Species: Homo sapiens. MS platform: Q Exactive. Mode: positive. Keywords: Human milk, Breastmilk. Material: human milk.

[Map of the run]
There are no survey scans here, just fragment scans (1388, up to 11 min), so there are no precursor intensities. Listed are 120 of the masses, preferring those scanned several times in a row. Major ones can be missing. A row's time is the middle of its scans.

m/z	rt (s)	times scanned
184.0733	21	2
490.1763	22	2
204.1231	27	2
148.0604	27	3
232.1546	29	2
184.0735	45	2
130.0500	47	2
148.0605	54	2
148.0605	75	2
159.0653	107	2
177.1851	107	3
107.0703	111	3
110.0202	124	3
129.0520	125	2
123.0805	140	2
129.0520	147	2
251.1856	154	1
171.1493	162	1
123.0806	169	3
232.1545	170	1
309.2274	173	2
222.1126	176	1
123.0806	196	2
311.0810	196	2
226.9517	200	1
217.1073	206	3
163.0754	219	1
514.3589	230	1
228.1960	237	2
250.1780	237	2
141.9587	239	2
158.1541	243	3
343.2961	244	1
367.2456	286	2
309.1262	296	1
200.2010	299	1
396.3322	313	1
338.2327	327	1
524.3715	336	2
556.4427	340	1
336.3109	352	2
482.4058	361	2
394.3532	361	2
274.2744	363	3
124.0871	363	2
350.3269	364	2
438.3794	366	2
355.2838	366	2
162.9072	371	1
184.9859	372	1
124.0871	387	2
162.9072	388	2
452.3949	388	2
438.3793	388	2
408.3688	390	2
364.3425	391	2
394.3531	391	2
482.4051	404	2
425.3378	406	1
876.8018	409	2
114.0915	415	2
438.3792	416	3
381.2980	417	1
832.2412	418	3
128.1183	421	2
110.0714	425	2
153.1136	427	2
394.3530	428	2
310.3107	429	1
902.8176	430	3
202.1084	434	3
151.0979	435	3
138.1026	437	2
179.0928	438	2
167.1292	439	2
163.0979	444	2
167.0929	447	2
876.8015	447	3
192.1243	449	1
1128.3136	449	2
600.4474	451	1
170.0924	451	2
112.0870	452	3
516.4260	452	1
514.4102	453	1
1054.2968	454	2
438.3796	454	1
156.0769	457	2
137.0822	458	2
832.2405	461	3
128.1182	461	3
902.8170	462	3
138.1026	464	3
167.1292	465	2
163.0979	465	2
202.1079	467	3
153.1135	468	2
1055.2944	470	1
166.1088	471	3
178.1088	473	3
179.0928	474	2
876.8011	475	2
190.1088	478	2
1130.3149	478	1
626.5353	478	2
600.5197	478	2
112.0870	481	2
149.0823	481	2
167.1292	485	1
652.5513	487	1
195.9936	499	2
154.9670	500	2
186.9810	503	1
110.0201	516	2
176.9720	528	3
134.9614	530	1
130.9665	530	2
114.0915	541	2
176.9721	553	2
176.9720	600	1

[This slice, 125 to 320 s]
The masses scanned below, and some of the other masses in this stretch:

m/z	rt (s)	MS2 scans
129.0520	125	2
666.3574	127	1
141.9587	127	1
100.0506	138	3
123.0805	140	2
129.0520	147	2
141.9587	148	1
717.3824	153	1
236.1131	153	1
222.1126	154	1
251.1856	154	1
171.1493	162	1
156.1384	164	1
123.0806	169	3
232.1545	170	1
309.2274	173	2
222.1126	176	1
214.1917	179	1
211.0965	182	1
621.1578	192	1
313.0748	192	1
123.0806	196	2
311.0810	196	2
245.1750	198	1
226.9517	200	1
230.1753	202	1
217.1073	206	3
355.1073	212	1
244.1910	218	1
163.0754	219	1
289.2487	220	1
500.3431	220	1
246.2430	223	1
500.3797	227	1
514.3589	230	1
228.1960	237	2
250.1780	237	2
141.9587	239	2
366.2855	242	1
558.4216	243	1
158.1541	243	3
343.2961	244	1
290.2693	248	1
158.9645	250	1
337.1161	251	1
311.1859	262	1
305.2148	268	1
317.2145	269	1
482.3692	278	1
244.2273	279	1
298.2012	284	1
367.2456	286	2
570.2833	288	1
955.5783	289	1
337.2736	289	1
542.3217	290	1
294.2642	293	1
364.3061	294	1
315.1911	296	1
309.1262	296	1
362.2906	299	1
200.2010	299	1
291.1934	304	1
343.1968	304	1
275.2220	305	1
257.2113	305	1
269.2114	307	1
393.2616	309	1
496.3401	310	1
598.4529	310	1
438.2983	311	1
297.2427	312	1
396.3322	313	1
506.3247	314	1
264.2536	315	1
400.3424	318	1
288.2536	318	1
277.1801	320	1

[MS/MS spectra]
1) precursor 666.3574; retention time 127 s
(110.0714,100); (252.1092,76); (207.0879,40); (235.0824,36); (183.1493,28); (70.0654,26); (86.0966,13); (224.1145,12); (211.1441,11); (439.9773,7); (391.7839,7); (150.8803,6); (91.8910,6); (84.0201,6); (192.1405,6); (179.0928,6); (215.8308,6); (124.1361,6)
Low-mass fragments fit 110.0714 C5H8N3+, 86.0966 C5H12N+, 70.0654 C4H8N+. Commonly read as 110.0714 (histidine immonium), 70.0654 (proline immonium), though other structures fit.

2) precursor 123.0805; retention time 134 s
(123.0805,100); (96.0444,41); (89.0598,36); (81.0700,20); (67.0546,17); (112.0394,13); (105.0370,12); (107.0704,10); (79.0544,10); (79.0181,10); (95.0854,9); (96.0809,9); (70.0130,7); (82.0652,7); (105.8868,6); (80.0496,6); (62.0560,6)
Ion formula C8H11O+; adduct and structure open. A better scan would help confirm this.

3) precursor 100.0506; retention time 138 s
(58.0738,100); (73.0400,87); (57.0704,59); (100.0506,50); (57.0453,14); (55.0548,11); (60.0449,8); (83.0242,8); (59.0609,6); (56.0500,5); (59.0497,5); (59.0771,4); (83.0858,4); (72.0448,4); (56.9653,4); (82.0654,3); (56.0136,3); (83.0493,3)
C3H6N3O+; most likely C3H5N3O as [M+H]+. No structure assigned.

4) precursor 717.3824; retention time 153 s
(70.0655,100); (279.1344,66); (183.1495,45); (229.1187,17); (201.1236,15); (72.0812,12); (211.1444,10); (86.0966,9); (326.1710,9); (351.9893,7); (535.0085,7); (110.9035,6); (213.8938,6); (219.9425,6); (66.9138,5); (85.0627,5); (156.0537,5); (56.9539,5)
[M+H]+ of C35H52N6O10; a weak lead is CCC(C)C(NC(=O)C1CCCN1C(=O)C(CCC(=O)O)NC(=O)C(N)C(C)C)C(=O)N1CCCC1C(=O)NC(Cc1ccc(O)cc1)C(=O)O or something close to it. Confidence 0.52.
Annotated peaks: m/z 70.0655 C4H8N+ | m/z 72.0812 C4H10N+ | m/z 86.0966 C5H12N+ | m/z 183.1495 C10H19N2O+ | m/z 201.1236 C9H17N2O3+ | m/z 211.1444 C11H19N2O2+ | m/z 229.1187 C10H17N2O4+ | m/z 279.1344 C14H19N2O4+ | m/z 326.1710 C15H24N3O5+
Chance of each structure for C35H52N6O10 [M+H]+: 41% CCC(C)C(NC(=O)C1CCCN1C(=O)C(CCC(=O)O)NC(=O)C(N)C(C)C)C(=O)N1CCCC1C(=O)NC(Cc1ccc(O)cc1)C(=O)O | 4% CC(C)CC(NC(=O)C1CCCN1C(=O)C(CCC(=O)O)NC(=O)C(N)C(C)C)C(=O)N1CCCC1C(=O)NC(Cc1ccc(O)cc1)C(=O)O | 55% other

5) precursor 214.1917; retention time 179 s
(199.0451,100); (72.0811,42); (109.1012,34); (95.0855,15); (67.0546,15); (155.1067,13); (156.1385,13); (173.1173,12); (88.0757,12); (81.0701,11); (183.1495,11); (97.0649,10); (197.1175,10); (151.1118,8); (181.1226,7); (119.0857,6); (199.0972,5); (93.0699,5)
Neutral losses: CH5N to 183.1495. Low-mass fragments fit 156.1385 C9H18NO+, 109.1012 C8H13+, 97.0649 C6H9O+, 95.0855 C7H11+, 88.0757 C4H10NO+, 81.0701 C6H9+, 72.0811 C4H10N+, 67.0546 C5H7+.

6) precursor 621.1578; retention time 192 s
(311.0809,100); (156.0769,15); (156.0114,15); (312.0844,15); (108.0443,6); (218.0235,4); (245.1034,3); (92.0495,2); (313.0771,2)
Possibly a dimer of the ion at 311.0809. Low-mass fragments fit 156.0769 C6H10N3O2+, 108.0443 C6H6NO+.

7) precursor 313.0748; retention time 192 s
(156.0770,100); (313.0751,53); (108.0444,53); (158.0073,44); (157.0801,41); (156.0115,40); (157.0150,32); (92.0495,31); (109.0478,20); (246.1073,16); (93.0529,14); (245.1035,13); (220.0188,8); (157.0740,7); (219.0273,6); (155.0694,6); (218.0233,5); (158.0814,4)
Low-mass fragments fit 156.0770 C6H10N3O2+, 108.0444 C6H6NO+, 92.0495 C6H6N+. Tentative formulas, best first: C9H14N4NaO7+ 0.36.

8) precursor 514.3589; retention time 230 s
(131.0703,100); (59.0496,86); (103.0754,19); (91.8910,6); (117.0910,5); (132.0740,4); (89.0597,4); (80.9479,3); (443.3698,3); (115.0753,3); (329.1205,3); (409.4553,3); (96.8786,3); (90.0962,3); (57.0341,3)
C24H52NO10+; most likely C24H48O10 as [M+NH4]+. No structure assigned. Confidence 0.97.
Annotated peaks: m/z 59.0496 C3H7O+ | m/z 103.0754 C5H11O2+ | m/z 117.0910 C6H13O2+ | m/z 131.0703 C6H11O3+
Chance of each structure for C24H48O10 [M+NH4]+: 16% CC(O)COC(C)COC(C)COC(C)COC(C)COC(C)COC(C)COC(C)C(=O)O (in silico) | 8% CC(O)COC(C)COC(C)COC(C)C(=O)OC(C)COC(C)COC(C)COC(C)CO | 4% CC(O)COC(C)COC(C)COC(C)COC(C)COC(C)COC(C)COCCC(=O)O | 72% other

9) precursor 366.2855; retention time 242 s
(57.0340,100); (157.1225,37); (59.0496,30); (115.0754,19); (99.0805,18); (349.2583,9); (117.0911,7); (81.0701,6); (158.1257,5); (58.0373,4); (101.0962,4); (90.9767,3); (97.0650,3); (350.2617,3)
C18H40NO6+; most likely C18H36O6 as [M+NH4]+. No structure assigned. Confidence 0.99.
Annotated peaks: m/z 57.0340 C3H5O+ | m/z 59.0496 C3H7O+ | m/z 81.0701 C6H9+ | m/z 99.0805 C6H11O+ | m/z 115.0754 C6H11O2+ | m/z 117.0911 C6H13O2+ | m/z 157.1225 C9H17O2+ | m/z 349.2583 C18H37O6+ loss of NH3
Chance of each structure for C18H36O6 [M+NH4]+: 38% C=CCOCC(C)OCC(C)OCC(C)OCC(C)OCC(C)O | 17% C=CCOC(C)COC(C)COC(C)COC(C)COC(C)CO | 16% CC1COC(C)COC(C)COC(C)COC(C)COC(C)CO1 | 29% other

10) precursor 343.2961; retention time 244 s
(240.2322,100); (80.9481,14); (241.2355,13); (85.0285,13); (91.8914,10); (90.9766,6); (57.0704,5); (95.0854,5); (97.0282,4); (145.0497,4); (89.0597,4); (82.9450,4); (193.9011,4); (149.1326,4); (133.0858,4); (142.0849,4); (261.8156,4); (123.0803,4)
Ion formula C19H39N2O3+; adduct and structure open. Confidence 0.99. Likely class: Carboxylic acids and derivatives.
Annotated peaks: m/z 57.0704 C4H9+ | m/z 85.0285 C4H5O2+ | m/z 95.0854 C7H11+ | m/z 97.0282 C5H5O2+ | m/z 240.2322 C15H30NO+

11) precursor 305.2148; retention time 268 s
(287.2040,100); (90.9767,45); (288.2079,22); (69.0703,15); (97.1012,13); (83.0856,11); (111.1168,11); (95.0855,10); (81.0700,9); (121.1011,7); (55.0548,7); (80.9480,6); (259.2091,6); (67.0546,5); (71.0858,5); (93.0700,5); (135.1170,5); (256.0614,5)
C16H33O3S+; most likely C16H32O3S as [M+H]+. No structure assigned. Confidence 0.92.
Annotated peaks: m/z 55.0548 C4H7+ | m/z 67.0546 C5H7+ | m/z 69.0703 C5H9+ | m/z 71.0858 C5H11+ | m/z 81.0700 C6H9+ | m/z 83.0856 C6H11+ | m/z 93.0700 C7H9+ | m/z 95.0855 C7H11+ | m/z 97.1012 C7H13+ | m/z 111.1168 C8H15+ | m/z 121.1011 C9H13+ | m/z 135.1170 C10H15+ | m/z 259.2091 C15H31OS+ loss of CH2O2 | m/z 287.2040 C16H31O2S+ loss of H2O

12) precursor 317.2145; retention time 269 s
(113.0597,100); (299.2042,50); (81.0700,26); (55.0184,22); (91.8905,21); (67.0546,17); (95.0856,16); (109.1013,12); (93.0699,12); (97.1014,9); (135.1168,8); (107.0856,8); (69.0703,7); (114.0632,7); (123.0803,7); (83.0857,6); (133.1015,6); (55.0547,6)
Precursor ion composition C17H33O3S+; no structure assigned.
Annotated peaks: m/z 55.0184 C3H3O+ | m/z 55.0547 C4H7+ | m/z 67.0546 C5H7+ | m/z 69.0703 C5H9+ | m/z 81.0700 C6H9+ | m/z 83.0857 C6H11+ | m/z 93.0699 C7H9+ | m/z 95.0856 C7H11+ | m/z 97.1014 C7H13+ | m/z 107.0856 C8H11+ | m/z 109.1013 C8H13+ | m/z 113.0597 C6H9O2+ | m/z 123.0803 C8H11O+ | m/z 133.1015 C10H13+ | m/z 135.1168 C10H15+ | m/z 299.2042 C17H31O2S+ loss of H2O

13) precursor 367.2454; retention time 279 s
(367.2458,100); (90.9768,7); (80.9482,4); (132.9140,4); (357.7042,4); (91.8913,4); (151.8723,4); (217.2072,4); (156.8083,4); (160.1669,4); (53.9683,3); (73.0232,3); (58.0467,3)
Best ion formula, uncertain: C19H36NaO5+. This ion alone may not settle the call.

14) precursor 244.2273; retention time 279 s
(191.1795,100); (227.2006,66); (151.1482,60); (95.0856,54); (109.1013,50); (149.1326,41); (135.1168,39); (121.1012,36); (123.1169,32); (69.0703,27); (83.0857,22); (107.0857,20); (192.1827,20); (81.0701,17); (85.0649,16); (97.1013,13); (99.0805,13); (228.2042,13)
Ion formula C14H30NO2+; adduct and structure open. Confidence 1.00.
Annotated peaks: m/z 69.0703 C5H9+ | m/z 81.0701 C6H9+ | m/z 83.0857 C6H11+ | m/z 85.0649 C5H9O+ | m/z 95.0856 C7H11+ | m/z 97.1013 C7H13+ | m/z 99.0805 C6H11O+ | m/z 107.0857 C8H11+ | m/z 109.1013 C8H13+ | m/z 121.1012 C9H13+ | m/z 123.1169 C9H15+ | m/z 149.1326 C11H17+ | m/z 151.1482 C11H19+ | m/z 191.1795 C14H23+ loss of 2 H2O + NH3 | m/z 227.2006 C14H27O2+ loss of NH3

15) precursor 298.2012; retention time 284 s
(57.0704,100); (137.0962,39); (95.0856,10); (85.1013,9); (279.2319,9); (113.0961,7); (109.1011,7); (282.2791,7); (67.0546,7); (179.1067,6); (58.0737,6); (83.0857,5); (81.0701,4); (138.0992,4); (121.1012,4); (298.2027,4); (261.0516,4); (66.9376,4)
C16H28NO4+; most likely C16H24O4 as [M+NH4]+. No structure assigned. Confidence 0.93.
Annotated peaks: m/z 57.0704 C4H9+ | m/z 67.0546 C5H7+ | m/z 81.0701 C6H9+ | m/z 83.0857 C6H11+ | m/z 85.1013 C6H13+ | m/z 95.0856 C7H11+ | m/z 109.1011 C8H13+ | m/z 113.0961 C7H13O+ | m/z 121.1012 C9H13+ | m/z 137.0962 C9H13O+ | m/z 179.1067 C11H15O2+ | m/z 298.2027 C16H28NO4+ (precursor)

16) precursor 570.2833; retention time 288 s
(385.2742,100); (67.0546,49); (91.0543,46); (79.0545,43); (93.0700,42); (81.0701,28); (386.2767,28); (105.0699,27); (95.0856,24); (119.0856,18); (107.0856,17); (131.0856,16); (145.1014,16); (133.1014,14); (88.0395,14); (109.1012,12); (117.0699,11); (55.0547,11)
Probably LPS 22:6, C28H44NO9P, as [M+H]+. Confidence 0.87.
Annotated peaks: m/z 55.0547 C4H7+ | m/z 67.0546 C5H7+ | m/z 79.0545 C6H7+ | m/z 81.0701 C6H9+ | m/z 88.0395 C3H6NO2+ | m/z 91.0543 C7H7+ | m/z 93.0700 C7H9+ | m/z 95.0856 C7H11+ | m/z 105.0699 C8H9+ | m/z 107.0856 C8H11+ | m/z 109.1012 C8H13+ | m/z 117.0699 C9H9+ | m/z 119.0856 C9H11+ | m/z 131.0856 C10H11+ | m/z 133.1014 C10H13+ | m/z 145.1014 C11H13+ | m/z 385.2742 C25H37O3+

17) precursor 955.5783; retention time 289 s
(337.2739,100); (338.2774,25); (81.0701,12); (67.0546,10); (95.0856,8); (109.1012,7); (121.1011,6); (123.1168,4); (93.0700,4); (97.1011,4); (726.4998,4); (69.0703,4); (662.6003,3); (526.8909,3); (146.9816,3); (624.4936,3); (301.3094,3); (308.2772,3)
Best ion formula, uncertain: C46H89N2O14P2+. Confidence 0.82. Likely class: Glycerophospholipids.
Annotated peaks: m/z 67.0546 C5H7+ | m/z 81.0701 C6H9+ | m/z 95.0856 C7H11+ | m/z 109.1012 C8H13+ | m/z 121.1011 C9H13+ | m/z 123.1168 C9H15+ | m/z 337.2739 C21H37O3+

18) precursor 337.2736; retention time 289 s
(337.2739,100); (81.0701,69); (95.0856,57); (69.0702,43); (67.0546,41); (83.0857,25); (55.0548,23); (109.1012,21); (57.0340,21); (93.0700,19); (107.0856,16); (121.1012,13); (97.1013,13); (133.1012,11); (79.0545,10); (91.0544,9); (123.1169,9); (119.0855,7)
Ion formula C21H37O3+; adduct and structure open. May be an in-source fragment. Confidence 1.00.
Annotated peaks: m/z 55.0548 C4H7+ | m/z 57.0340 C3H5O+ | m/z 67.0546 C5H7+ | m/z 69.0702 C5H9+ | m/z 79.0545 C6H7+ | m/z 81.0701 C6H9+ | m/z 83.0857 C6H11+ | m/z 91.0544 C7H7+ | m/z 93.0700 C7H9+ | m/z 95.0856 C7H11+ | m/z 97.1013 C7H13+ | m/z 107.0856 C8H11+ | m/z 109.1012 C8H13+ | m/z 119.0855 C9H11+ | m/z 121.1012 C9H13+ | m/z 123.1169 C9H15+ | m/z 133.1012 C10H13+ | m/z 337.2739 C21H37O3+ (precursor)

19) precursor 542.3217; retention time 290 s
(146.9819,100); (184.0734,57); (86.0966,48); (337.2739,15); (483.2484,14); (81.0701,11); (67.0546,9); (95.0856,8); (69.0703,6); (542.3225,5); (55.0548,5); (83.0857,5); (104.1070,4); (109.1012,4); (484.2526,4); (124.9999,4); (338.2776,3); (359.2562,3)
C26H50NNaO7P+; most likely C26H50NO7P as [M+Na]+. No structure assigned. Confidence 0.95. Likely class: Glycerophospholipids.
Annotated peaks: m/z 55.0548 C4H7+ | m/z 67.0546 C5H7+ | m/z 69.0703 C5H9+ | m/z 81.0701 C6H9+ | m/z 83.0857 C6H11+ | m/z 86.0966 C5H12N+ | m/z 95.0856 C7H11+ | m/z 104.1070 C5H14NO+ | m/z 146.9819 C2H5NaO4P+ | m/z 337.2739 C21H37O3+ | m/z 483.2484 C23H41NaO7P+ loss of C3H9N | m/z 542.3225 C26H50NNaO7P+ (precursor)

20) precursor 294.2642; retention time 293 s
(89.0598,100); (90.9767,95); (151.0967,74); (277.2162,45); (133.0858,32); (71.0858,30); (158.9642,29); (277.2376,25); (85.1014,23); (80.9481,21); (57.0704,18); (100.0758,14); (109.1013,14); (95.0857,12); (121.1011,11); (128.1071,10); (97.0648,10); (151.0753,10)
C15H36NO4+; most likely C15H32O4 as [M+NH4]+. No structure assigned. Confidence 0.94. Likely class: Organooxygen compounds.
Annotated peaks: m/z 57.0704 C4H9+ | m/z 71.0858 C5H11+ | m/z 85.1014 C6H13+ | m/z 95.0857 C7H11+ | m/z 97.0648 C6H9O+ | m/z 109.1013 C8H13+ | m/z 121.1011 C9H13+ | m/z 151.0967 C6H15O4+ | m/z 277.2376 C15H33O4+ loss of NH3
Chance of each structure for C15H32O4 [M+NH4]+: 49% 2-[2-(2-nonoxyethoxy)ethoxy]ethanol, CCCCCCCCCOCCOCCOCCO | 4% 2-[2-[2-(7-methyloctoxy)ethoxy]ethoxy]ethanol, CC(C)CCCCCCOCCOCCOCCO | 4% 2-[2-[2-(6-methyloctoxy)ethoxy]ethoxy]ethanol, CCC(C)CCCCCOCCOCCOCCO | 43% other

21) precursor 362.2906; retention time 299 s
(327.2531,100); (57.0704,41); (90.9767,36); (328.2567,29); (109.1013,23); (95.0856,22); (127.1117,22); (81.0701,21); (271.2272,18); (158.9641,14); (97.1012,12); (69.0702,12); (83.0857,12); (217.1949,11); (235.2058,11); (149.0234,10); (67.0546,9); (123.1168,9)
C19H40NO5+; most likely C19H36O5 as [M+NH4]+. No structure assigned. Confidence 0.92.
Annotated peaks: m/z 57.0704 C4H9+ | m/z 67.0546 C5H7+ | m/z 69.0702 C5H9+ | m/z 81.0701 C6H9+ | m/z 83.0857 C6H11+ | m/z 95.0856 C7H11+ | m/z 97.1012 C7H13+ | m/z 109.1013 C8H13+ | m/z 123.1168 C9H15+ | m/z 127.1117 C8H15O+ | m/z 217.1949 C16H25+ | m/z 235.2058 C16H27O+ | m/z 271.2272 C16H31O3+ loss of C3H9NO2 | m/z 327.2531 C19H35O4+ loss of H2O + NH3

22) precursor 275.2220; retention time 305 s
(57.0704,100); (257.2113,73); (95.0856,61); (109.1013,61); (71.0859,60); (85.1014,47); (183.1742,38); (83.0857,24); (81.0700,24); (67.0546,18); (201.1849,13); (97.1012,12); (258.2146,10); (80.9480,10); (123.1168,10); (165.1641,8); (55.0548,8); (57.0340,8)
Lipid MG 12:0 (C15H30O4, [M+H]+); chains and positions are not fixed. Confidence 0.94.
Annotated peaks: m/z 55.0548 C4H7+ | m/z 57.0340 C3H5O+ | m/z 57.0704 C4H9+ | m/z 67.0546 C5H7+ | m/z 71.0859 C5H11+ | m/z 81.0700 C6H9+ | m/z 83.0857 C6H11+ | m/z 85.1014 C6H13+ | m/z 95.0856 C7H11+ | m/z 97.1012 C7H13+ | m/z 109.1013 C8H13+ | m/z 123.1168 C9H15+ | m/z 165.1641 C12H21+ | m/z 183.1742 C12H23O+ loss of C3H8O3 | m/z 201.1849 C12H25O2+ loss of C3H6O2 | m/z 257.2113 C15H29O3+ loss of H2O

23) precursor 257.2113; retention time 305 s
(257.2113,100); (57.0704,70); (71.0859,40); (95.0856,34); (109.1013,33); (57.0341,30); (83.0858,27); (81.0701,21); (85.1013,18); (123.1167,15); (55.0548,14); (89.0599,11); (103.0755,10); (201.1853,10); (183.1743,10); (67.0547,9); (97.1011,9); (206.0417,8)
Elutes with scan 22, and together they fit one molecule, C15H30O4, as [M+H]+ there and [M+H-H2O]+ here. The ion is then C15H29O3+.
Annotated peaks: m/z 55.0548 C4H7+ | m/z 57.0341 C3H5O+ | m/z 57.0704 C4H9+ | m/z 67.0547 C5H7+ | m/z 71.0859 C5H11+ | m/z 81.0701 C6H9+ | m/z 83.0858 C6H11+ | m/z 85.1013 C6H13+ | m/z 95.0856 C7H11+ | m/z 97.1011 C7H13+ | m/z 103.0755 C5H11O2+ | m/z 109.1013 C8H13+ | m/z 123.1167 C9H15+ | m/z 183.1743 C12H23O+ loss of C3H6O2 | m/z 201.1853 C12H25O2+ loss of C3H4O | m/z 257.2113 C15H29O3+ (precursor)

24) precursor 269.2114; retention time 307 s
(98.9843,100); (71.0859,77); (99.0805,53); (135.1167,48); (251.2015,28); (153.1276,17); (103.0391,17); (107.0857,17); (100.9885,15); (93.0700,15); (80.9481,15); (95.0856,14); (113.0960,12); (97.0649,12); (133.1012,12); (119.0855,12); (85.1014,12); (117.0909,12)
Ion formula C16H29O3+; adduct and structure open. Confidence 0.97.
Annotated peaks: m/z 71.0859 C5H11+ | m/z 85.1014 C6H13+ | m/z 93.0700 C7H9+ | m/z 95.0856 C7H11+ | m/z 97.0649 C6H9O+ | m/z 99.0805 C6H11O+ | m/z 103.0391 C4H7O3+ | m/z 107.0857 C8H11+ | m/z 113.0960 C7H13O+ | m/z 117.0909 C6H13O2+ | m/z 119.0855 C9H11+ | m/z 133.1012 C10H13+ | m/z 135.1167 C10H15+ | m/z 153.1276 C10H17O+ | m/z 251.2015 C16H27O2+ loss of H2O

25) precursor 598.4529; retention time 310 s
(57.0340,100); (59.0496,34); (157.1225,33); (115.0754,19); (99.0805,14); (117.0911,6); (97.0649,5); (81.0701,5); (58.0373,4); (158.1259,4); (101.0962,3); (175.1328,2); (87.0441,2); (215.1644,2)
C30H64NO10+; most likely C30H60O10 as [M+NH4]+. No structure assigned. Confidence 0.95. Likely class: Organooxygen compounds.
Annotated peaks: m/z 57.0340 C3H5O+ | m/z 59.0496 C3H7O+ | m/z 81.0701 C6H9+ | m/z 97.0649 C6H9O+ | m/z 99.0805 C6H11O+ | m/z 115.0754 C6H11O2+ | m/z 117.0911 C6H13O2+ | m/z 157.1225 C9H17O2+
Chance of each structure for C30H60O10 [M+NH4]+: 18% C=CCOCC(C)OCC(C)OCC(C)OCC(C)OCC(C)OCC(C)OCC(C)OCC(C)OCC(C)O (in silico) | 5% C=CCOC(C)COC(C)COC(C)COC(C)COC(C)COC(C)COC(C)COC(C)COC(C)CO (in silico) | 77% other

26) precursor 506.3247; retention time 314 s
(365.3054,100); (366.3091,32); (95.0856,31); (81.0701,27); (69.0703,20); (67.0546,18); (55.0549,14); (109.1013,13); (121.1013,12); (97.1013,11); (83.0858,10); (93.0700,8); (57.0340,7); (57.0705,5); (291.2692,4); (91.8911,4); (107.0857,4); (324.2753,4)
Fragments are those of a lysophosphatidylethanolamine. Mass fits LPE 20:2, C25H48NO7P, as [M+H]+.
Annotated peaks: m/z 55.0549 C4H7+ | m/z 57.0340 C3H5O+ | m/z 57.0705 C4H9+ | m/z 67.0546 C5H7+ | m/z 69.0703 C5H9+ | m/z 81.0701 C6H9+ | m/z 83.0858 C6H11+ | m/z 93.0700 C7H9+ | m/z 95.0856 C7H11+ | m/z 97.1013 C7H13+ | m/z 107.0857 C8H11+ | m/z 109.1013 C8H13+ | m/z 121.1013 C9H13+ | m/z 291.2692 C20H35O+ | m/z 365.3054 C23H41O3+

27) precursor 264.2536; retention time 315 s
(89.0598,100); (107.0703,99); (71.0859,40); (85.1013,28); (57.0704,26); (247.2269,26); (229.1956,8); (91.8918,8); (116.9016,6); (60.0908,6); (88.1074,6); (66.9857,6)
C14H34NO3+; most likely C14H30O3 as [M+NH4]+. No structure assigned. Confidence 0.95.
Annotated peaks: m/z 57.0704 C4H9+ | m/z 71.0859 C5H11+ | m/z 85.1013 C6H13+ | m/z 107.0703 C4H11O3+ | m/z 247.2269 C14H31O3+ loss of NH3
Chance of each structure for C14H30O3 [M+NH4]+: 24% 2-(2-decoxyethoxy)ethanol, CCCCCCCCCCOCCOCCO | 8% 2-[2-(8-methylnonoxy)ethoxy]ethanol, CC(C)CCCCCCCOCCOCCO | 4% 2-[2-(7-methylnonoxy)ethoxy]ethanol, CCC(C)CCCCCCOCCOCCO | 64% other

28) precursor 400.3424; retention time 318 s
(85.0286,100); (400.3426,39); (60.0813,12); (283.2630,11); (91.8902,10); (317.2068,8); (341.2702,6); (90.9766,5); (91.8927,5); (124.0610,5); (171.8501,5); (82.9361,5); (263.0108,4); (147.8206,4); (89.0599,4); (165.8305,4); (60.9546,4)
acylcarnitine; CAR 16:0; C23H45NO4; [M+H]+.
Annotated peaks: m/z 60.0813 C3H10N+ | m/z 85.0286 C4H5O2+ | m/z 124.0610 C3H10NO4+ | m/z 283.2630 C18H35O2+ | m/z 400.3426 C23H46NO4+ (precursor)

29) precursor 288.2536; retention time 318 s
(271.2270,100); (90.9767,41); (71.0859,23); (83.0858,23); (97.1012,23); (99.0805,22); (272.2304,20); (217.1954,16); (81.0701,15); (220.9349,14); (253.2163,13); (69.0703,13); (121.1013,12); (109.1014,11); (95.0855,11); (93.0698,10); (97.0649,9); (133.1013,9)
C16H34NO3+; most likely C16H30O3 as [M+NH4]+. No structure assigned. Confidence 0.99. Likely class: Fatty Acyls.
Annotated peaks: m/z 69.0703 C5H9+ | m/z 71.0859 C5H11+ | m/z 81.0701 C6H9+ | m/z 83.0858 C6H11+ | m/z 93.0698 C7H9+ | m/z 95.0855 C7H11+ | m/z 97.0649 C6H9O+ | m/z 97.1012 C7H13+ | m/z 99.0805 C6H11O+ | m/z 109.1014 C8H13+ | m/z 121.1013 C9H13+ | m/z 133.1013 C10H13+ | m/z 217.1954 C16H25+ | m/z 253.2163 C16H29O2+ loss of H2O + NH3 | m/z 271.2270 C16H31O3+ loss of NH3
Chance of each structure for C16H30O3 [M+NH4]+: 28% 11-Oxohexadecanoic acid, CCCCCC(=O)CCCCCCCCCC(=O)O | 5% 8-Oxohexadecanoic acid, CCCCCCCCC(=O)CCCCCCC(=O)O | 5% 9-Oxohexadecanoic acid, CCCCCCCC(=O)CCCCCCCC(=O)O | 62% other

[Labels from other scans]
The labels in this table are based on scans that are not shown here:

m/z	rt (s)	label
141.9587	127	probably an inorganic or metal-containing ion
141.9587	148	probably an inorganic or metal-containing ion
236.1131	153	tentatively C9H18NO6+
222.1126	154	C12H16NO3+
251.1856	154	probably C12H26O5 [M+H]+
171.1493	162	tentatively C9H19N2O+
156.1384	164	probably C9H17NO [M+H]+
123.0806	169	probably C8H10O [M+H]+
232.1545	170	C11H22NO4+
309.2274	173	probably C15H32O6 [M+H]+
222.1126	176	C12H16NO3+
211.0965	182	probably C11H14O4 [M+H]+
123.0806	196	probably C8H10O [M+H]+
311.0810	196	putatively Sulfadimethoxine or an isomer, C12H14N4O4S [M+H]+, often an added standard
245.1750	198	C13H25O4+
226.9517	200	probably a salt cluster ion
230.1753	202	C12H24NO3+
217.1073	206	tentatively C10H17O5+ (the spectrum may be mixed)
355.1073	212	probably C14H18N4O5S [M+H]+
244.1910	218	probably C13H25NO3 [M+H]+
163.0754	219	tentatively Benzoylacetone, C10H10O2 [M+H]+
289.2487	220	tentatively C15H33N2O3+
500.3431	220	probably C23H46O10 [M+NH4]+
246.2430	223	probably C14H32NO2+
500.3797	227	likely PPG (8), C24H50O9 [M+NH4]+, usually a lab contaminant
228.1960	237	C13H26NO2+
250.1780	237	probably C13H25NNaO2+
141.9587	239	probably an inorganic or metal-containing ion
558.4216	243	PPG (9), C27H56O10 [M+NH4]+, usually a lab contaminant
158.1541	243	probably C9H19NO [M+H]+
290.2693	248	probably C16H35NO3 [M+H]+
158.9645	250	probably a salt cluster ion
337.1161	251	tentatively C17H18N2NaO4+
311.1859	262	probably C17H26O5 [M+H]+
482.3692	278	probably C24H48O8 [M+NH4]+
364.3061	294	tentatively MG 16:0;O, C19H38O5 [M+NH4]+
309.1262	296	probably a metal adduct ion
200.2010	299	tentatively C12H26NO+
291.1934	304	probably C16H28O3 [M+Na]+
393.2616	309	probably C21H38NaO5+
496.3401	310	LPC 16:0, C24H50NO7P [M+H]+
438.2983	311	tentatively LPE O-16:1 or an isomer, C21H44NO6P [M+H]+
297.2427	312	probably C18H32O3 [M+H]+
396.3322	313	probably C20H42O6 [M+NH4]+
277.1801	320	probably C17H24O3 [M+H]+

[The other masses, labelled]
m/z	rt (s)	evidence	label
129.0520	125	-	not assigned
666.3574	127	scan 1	not assigned
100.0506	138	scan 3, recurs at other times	probably C3H5N3O [M+H]+ (perhaps background, or a peak's tail)
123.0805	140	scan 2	probably C8H11O+
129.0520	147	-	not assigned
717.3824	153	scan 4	tentatively CCC(C)C(NC(=O)C1CCCN1C(=O)C(CCC(=O)O)NC(=O)C(N)C(C)C)C(=O)N1CCCC1C(=O)NC(Cc1ccc(O)cc1)C(=O)O or an isomer, C35H52N6O10 [M+H]+
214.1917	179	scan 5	not assigned
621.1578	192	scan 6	not assigned
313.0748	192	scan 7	not assigned
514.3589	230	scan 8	probably C24H48O10 [M+NH4]+
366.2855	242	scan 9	probably C18H36O6 [M+NH4]+
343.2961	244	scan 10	C19H39N2O3+
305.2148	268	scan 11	probably C16H32O3S [M+H]+
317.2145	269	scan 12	C17H33O3S+
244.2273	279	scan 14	C14H30NO2+
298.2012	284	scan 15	probably C16H24O4 [M+NH4]+
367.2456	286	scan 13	tentatively C19H36NaO5+
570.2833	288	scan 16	likely LPS 22:6, C28H44NO9P [M+H]+
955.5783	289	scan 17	tentatively C46H89N2O14P2+
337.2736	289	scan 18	C21H37O3+
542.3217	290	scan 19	probably C26H50NO7P [M+Na]+
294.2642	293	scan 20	probably C15H32O4 [M+NH4]+
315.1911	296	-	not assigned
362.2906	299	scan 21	probably C19H36O5 [M+NH4]+
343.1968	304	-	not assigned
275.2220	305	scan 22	MG 12:0, C15H30O4 [M+H]+
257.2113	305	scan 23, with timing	probably [M+H-H2O]+ of the molecule that gives 275.2220 (MG 12:0)
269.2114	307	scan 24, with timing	probably [M+H]+ of the molecule that gives 291.1934 (C16H28O3)
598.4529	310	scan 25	probably C30H60O10 [M+NH4]+
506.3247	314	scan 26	LPE 20:2, C25H48NO7P [M+H]+
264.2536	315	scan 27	probably C14H30O3 [M+NH4]+
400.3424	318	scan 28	CAR 16:0, C23H45NO4 [M+H]+
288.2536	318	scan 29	probably C16H30O3 [M+NH4]+

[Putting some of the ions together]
- At 304 s, 2 masses probably come from one molecule, C16H28O3: 291.1934 [M+Na]+ and 269.2114 [M+H]+.
- At 305 s, 2 masses probably come from one molecule, MG 12:0 (C15H30O4): 275.2220 [M+H]+ and 257.2113 [M+H-H2O]+.